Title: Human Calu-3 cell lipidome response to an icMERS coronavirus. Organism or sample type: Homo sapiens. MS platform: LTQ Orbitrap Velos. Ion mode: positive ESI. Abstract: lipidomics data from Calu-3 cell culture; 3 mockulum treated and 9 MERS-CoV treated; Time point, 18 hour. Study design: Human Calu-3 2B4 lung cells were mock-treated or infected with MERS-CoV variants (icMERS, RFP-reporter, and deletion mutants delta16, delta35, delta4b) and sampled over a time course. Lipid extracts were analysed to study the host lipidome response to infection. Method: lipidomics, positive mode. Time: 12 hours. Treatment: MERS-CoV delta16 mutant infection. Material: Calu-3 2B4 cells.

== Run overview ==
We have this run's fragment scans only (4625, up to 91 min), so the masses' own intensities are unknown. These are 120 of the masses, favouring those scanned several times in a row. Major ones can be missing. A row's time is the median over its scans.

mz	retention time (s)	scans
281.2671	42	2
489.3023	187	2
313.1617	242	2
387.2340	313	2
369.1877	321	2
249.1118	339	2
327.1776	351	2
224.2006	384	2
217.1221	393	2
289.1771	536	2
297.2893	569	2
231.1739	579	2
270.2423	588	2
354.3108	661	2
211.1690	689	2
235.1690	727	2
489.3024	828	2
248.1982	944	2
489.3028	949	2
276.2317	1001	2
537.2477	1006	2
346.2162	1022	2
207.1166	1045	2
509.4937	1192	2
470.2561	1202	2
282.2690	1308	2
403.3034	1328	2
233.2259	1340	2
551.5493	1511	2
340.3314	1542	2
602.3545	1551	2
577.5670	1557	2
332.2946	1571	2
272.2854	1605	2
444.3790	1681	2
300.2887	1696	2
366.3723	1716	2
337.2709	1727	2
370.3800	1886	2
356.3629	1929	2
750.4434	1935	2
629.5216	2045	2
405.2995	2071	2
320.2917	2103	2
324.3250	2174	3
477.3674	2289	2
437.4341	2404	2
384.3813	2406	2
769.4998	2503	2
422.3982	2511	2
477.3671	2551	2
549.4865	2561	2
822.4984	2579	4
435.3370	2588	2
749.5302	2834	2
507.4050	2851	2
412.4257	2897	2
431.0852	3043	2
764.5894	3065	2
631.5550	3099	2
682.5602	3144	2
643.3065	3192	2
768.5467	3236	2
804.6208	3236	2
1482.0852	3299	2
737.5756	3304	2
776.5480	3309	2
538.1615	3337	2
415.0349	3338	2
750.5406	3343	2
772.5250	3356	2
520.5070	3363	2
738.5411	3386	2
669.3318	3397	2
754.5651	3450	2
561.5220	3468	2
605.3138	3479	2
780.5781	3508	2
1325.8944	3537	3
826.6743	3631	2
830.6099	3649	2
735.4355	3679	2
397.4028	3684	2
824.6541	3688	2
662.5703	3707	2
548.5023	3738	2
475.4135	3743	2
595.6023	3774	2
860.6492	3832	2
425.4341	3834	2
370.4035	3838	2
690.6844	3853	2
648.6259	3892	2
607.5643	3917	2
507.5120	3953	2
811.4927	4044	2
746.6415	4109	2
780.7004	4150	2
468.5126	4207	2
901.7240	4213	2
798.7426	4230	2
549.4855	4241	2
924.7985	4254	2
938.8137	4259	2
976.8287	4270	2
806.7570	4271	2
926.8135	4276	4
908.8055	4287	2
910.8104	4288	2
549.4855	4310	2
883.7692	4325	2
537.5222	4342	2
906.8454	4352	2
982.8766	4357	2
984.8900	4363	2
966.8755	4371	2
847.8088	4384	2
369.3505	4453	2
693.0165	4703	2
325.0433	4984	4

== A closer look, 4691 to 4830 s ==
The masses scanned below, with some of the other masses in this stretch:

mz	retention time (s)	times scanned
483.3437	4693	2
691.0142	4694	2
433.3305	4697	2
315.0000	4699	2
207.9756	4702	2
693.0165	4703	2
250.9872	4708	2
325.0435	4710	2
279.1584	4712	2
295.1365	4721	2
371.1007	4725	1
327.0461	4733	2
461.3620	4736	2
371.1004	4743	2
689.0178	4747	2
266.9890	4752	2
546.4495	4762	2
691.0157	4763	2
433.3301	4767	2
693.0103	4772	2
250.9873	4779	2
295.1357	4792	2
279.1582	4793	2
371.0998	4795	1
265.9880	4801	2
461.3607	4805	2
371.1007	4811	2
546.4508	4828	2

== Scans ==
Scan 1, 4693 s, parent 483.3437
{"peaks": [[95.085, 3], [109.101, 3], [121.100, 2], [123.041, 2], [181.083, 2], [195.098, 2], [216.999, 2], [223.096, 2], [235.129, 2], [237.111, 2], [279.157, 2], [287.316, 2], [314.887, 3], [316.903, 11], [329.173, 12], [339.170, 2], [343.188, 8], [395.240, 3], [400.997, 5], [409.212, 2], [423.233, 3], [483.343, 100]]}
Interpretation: Best ion formula, uncertain: C29H48NaO4+.

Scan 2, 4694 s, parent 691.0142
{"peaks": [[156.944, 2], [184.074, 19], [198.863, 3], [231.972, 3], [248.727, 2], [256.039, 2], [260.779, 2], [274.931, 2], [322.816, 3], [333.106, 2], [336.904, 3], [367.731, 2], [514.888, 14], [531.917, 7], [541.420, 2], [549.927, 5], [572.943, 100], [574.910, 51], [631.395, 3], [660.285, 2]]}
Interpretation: Likely inorganic or metal-containing ion.

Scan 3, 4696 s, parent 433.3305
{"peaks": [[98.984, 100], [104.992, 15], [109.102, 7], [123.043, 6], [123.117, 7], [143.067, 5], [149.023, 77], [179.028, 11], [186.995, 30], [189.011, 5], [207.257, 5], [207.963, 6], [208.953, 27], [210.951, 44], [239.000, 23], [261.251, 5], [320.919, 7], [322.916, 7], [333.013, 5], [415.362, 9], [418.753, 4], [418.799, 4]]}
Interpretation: Best ion formula, uncertain: C27H45O4+. This scan alone may not settle the call.

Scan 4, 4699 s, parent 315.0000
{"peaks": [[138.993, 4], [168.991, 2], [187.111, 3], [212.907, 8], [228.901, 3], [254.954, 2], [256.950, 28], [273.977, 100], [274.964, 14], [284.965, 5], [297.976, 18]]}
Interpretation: Likely inorganic or metal-containing ion.

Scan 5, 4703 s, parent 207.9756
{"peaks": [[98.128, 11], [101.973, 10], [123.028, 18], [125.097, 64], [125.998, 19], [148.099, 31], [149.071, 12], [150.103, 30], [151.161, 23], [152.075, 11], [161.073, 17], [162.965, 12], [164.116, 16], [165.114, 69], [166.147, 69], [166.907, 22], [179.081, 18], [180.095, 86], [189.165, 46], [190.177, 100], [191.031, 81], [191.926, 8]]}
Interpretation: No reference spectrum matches. Formula: undetermined.

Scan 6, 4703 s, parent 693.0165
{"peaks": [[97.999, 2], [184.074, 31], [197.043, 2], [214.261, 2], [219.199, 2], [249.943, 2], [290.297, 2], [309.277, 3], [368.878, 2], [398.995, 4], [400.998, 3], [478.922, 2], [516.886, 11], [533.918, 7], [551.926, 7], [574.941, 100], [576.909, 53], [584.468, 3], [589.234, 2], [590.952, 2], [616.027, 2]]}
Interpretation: Likely inorganic or metal-containing ion.

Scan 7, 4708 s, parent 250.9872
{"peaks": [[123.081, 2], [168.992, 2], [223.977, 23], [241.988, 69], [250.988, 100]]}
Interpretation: Likely inorganic or metal-containing ion.

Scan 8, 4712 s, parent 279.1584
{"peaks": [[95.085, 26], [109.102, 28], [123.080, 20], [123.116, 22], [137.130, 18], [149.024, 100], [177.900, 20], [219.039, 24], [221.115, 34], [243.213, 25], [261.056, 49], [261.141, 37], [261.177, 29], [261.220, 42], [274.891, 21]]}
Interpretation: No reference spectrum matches. Formula: undetermined. Low-mass fragments fit 109.102 C8H13+, 95.085 C7H11+.

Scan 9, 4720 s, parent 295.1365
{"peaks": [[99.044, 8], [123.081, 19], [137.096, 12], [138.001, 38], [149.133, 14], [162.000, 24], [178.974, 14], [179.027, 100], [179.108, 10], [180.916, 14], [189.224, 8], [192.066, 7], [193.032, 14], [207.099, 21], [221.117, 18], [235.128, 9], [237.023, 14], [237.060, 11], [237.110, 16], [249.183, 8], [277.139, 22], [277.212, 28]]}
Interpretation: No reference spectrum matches. Formula: undetermined. Low-mass fragments fit 149.133 C11H17+, 137.096 C9H13O+, 123.081 C8H11O+, 99.044 C5H7O2+.

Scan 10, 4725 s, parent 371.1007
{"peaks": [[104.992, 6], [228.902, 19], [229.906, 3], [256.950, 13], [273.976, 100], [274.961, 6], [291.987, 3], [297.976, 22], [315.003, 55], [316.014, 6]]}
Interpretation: Likely siloxane background ion. This scan alone may not settle the call.

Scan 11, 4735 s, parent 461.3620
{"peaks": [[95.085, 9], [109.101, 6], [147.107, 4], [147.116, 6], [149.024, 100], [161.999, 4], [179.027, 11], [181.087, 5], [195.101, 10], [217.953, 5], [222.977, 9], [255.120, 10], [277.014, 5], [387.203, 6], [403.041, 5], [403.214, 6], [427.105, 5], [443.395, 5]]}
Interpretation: Likely formula C29H48O4 ([M+H]+, ion C29H49O4+). Likely class: Benzene and substituted derivatives. This scan alone may not settle the call.
Assigned peaks: m/z 181.087 C10H13O3+; m/z 149.024 C8H5O3+; m/z 147.116 C11H15+; m/z 109.101 C8H13+; m/z 95.085 C7H11+
Candidates for C29H48O4 [M+H]+, with the chance of each: 1-O-decyl 2-O-undecyl benzene-1,2-dicarboxylate, CCCCCCCCCCCOC(=O)c1ccccc1C(=O)OCCCCCCCCCC, p=12%; 2-henicosoxycarbonylbenzoic acid, CCCCCCCCCCCCCCCCCCCCCOC(=O)c1ccccc1C(=O)O, p=4%; 1-O-octyl 2-O-tridecyl benzene-1,2-dicarboxylate, CCCCCCCCCCCCCOC(=O)c1ccccc1C(=O)OCCCCCCCC, p=3%; none of these, p=81%

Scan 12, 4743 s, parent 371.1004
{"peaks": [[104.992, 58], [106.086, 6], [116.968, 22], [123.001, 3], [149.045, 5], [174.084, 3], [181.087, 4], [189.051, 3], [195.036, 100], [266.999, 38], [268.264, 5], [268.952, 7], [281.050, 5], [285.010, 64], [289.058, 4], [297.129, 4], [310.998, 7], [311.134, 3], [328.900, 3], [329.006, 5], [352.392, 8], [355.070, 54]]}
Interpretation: Likely siloxane background ion.

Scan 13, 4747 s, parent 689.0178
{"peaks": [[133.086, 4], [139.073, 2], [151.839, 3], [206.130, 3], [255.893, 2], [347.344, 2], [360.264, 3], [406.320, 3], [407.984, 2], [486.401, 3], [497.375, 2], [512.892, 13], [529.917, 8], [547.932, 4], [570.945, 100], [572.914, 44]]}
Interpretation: Likely inorganic or metal-containing ion.

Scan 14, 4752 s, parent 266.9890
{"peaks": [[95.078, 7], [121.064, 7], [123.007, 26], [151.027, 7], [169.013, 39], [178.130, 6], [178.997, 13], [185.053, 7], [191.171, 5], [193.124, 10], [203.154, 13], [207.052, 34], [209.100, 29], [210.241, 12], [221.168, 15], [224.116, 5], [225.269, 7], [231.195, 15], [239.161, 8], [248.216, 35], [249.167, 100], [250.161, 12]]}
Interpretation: Likely inorganic or metal-containing ion. This scan alone may not settle the call.

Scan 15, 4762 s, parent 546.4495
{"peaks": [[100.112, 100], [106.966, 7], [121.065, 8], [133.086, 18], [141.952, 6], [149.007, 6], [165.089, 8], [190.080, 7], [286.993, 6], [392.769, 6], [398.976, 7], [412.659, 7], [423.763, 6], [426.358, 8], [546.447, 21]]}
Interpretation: Best ion formula, uncertain: C34H60NO4+. This scan alone may not settle the call.
Assigned peaks: m/z 546.447 C34H60NO4+ precursor; m/z 426.358 C25H48NO4+; m/z 121.065 C8H9O+; m/z 100.112 C6H14N+

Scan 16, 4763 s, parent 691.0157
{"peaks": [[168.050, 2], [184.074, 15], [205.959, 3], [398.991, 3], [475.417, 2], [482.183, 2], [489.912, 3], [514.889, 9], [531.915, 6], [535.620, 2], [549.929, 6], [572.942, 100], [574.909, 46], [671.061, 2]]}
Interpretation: Likely inorganic or metal-containing ion.

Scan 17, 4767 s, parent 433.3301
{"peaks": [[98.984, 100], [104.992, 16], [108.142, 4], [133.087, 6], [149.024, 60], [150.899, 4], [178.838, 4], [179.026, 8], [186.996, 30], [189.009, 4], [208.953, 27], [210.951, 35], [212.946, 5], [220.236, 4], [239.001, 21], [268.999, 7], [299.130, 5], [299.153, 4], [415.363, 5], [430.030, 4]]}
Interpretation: Best ion formula, uncertain: C27H45O4+. This scan alone may not settle the call.

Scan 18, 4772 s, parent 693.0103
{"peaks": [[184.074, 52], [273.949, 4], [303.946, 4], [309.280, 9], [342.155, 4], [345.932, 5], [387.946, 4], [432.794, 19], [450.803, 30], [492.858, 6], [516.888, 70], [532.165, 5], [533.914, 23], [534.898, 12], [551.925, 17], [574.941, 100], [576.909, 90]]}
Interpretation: Likely inorganic or metal-containing ion.

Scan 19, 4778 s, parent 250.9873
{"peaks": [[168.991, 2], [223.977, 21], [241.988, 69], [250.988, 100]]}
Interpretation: Likely inorganic or metal-containing ion.

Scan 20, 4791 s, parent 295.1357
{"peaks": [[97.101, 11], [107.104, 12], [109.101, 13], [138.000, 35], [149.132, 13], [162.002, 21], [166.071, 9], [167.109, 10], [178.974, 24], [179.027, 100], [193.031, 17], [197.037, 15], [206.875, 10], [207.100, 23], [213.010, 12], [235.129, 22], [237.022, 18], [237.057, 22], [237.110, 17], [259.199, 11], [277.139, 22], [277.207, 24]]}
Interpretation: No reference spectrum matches. Formula: undetermined. Low-mass fragments fit 109.101 C8H13+, 97.101 C7H13+.

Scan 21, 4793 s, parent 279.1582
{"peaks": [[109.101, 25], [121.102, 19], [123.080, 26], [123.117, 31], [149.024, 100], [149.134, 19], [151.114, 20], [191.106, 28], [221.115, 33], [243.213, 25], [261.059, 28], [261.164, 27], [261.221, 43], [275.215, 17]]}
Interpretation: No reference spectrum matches. Formula: undetermined. Low-mass fragments fit 123.117 C9H15+, 123.080 C8H11O+, 121.102 C9H13+, 109.101 C8H13+.

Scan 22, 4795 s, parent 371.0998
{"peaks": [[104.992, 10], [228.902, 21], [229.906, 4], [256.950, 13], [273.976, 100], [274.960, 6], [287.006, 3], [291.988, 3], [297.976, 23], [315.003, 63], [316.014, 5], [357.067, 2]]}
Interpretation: Likely siloxane background ion. This scan alone may not settle the call.

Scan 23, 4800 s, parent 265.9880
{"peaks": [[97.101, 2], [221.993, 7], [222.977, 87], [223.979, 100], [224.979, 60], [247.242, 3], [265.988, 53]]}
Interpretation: Likely inorganic or metal-containing ion.

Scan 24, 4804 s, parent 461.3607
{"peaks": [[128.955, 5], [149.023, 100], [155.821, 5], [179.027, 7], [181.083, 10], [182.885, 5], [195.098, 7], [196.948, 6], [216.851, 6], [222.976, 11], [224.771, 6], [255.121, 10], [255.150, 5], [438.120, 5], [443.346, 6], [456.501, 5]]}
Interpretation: Likely formula C29H48O4 ([M+H]+, ion C29H49O4+). Likely class: Benzene and substituted derivatives. This scan alone may not settle the call.
Assigned peaks: m/z 149.023 C8H5O3+
Candidates for C29H48O4 [M+H]+, with the chance of each: 1-O-decyl 2-O-undecyl benzene-1,2-dicarboxylate, CCCCCCCCCCCOC(=O)c1ccccc1C(=O)OCCCCCCCCCC, p=12%; 2-henicosoxycarbonylbenzoic acid, CCCCCCCCCCCCCCCCCCCCCOC(=O)c1ccccc1C(=O)O, p=4%; 1-O-octyl 2-O-tridecyl benzene-1,2-dicarboxylate, CCCCCCCCCCCCCOC(=O)c1ccccc1C(=O)OCCCCCCCC, p=3%; none of these, p=81%

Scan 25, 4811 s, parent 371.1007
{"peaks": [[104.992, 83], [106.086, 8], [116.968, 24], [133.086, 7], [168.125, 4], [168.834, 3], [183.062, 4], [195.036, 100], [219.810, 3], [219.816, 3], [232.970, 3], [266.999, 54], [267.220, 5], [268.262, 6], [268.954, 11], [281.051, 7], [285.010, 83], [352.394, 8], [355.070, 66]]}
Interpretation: Likely siloxane background ion.

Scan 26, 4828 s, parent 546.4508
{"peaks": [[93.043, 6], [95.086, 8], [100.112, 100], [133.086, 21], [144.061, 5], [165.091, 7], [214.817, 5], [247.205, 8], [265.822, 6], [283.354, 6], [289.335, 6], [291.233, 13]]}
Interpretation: Best ion formula, uncertain: C34H60NO4+. This scan alone may not settle the call.
Assigned peaks: m/z 291.233 C19H31O2+; m/z 165.091 C10H13O2+; m/z 100.112 C6H14N+; m/z 95.086 C7H11+

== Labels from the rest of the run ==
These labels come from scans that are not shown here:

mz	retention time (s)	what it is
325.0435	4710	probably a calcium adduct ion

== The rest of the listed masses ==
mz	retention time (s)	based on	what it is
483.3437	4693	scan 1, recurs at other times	tentatively C29H48NaO4+ (perhaps background, or a peak's tail)
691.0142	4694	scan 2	probably an inorganic or metal-containing ion
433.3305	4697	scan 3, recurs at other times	tentatively C27H45O4+ (perhaps background, or a peak's tail)
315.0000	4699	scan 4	probably an inorganic or metal-containing ion
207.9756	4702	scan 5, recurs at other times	unknown (perhaps background, or a peak's tail)
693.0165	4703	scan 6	probably an inorganic or metal-containing ion
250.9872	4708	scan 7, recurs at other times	probably an inorganic or metal-containing ion (perhaps background, or a peak's tail)
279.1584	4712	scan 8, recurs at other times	unknown (perhaps background, or a peak's tail)
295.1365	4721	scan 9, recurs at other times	unknown (perhaps background, or a peak's tail)
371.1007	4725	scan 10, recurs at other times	probably a siloxane background ion (perhaps background, or a peak's tail)
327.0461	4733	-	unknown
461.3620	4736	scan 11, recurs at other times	probably C29H48O4 [M+H]+ (perhaps background, or a peak's tail)
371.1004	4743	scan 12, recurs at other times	probably a siloxane background ion (perhaps background, or a peak's tail)
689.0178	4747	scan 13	probably an inorganic or metal-containing ion
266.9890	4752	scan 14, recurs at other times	probably an inorganic or metal-containing ion (perhaps background, or a peak's tail)
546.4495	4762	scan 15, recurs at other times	tentatively C34H60NO4+ (perhaps background, or a peak's tail)
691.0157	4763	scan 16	probably an inorganic or metal-containing ion
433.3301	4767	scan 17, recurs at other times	tentatively C27H45O4+ (perhaps background, or a peak's tail)
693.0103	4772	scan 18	probably an inorganic or metal-containing ion
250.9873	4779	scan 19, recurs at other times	probably an inorganic or metal-containing ion (perhaps background, or a peak's tail)
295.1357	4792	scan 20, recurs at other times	unknown (perhaps background, or a peak's tail)
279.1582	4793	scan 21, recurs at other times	unknown (perhaps background, or a peak's tail)
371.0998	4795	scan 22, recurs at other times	probably a siloxane background ion (perhaps background, or a peak's tail)
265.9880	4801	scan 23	probably an inorganic or metal-containing ion
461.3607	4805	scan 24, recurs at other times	probably C29H48O4 [M+H]+ (perhaps background, or a peak's tail)
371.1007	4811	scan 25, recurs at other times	probably a siloxane background ion (perhaps background, or a peak's tail)
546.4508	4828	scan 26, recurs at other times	tentatively C34H60NO4+ (perhaps background, or a peak's tail)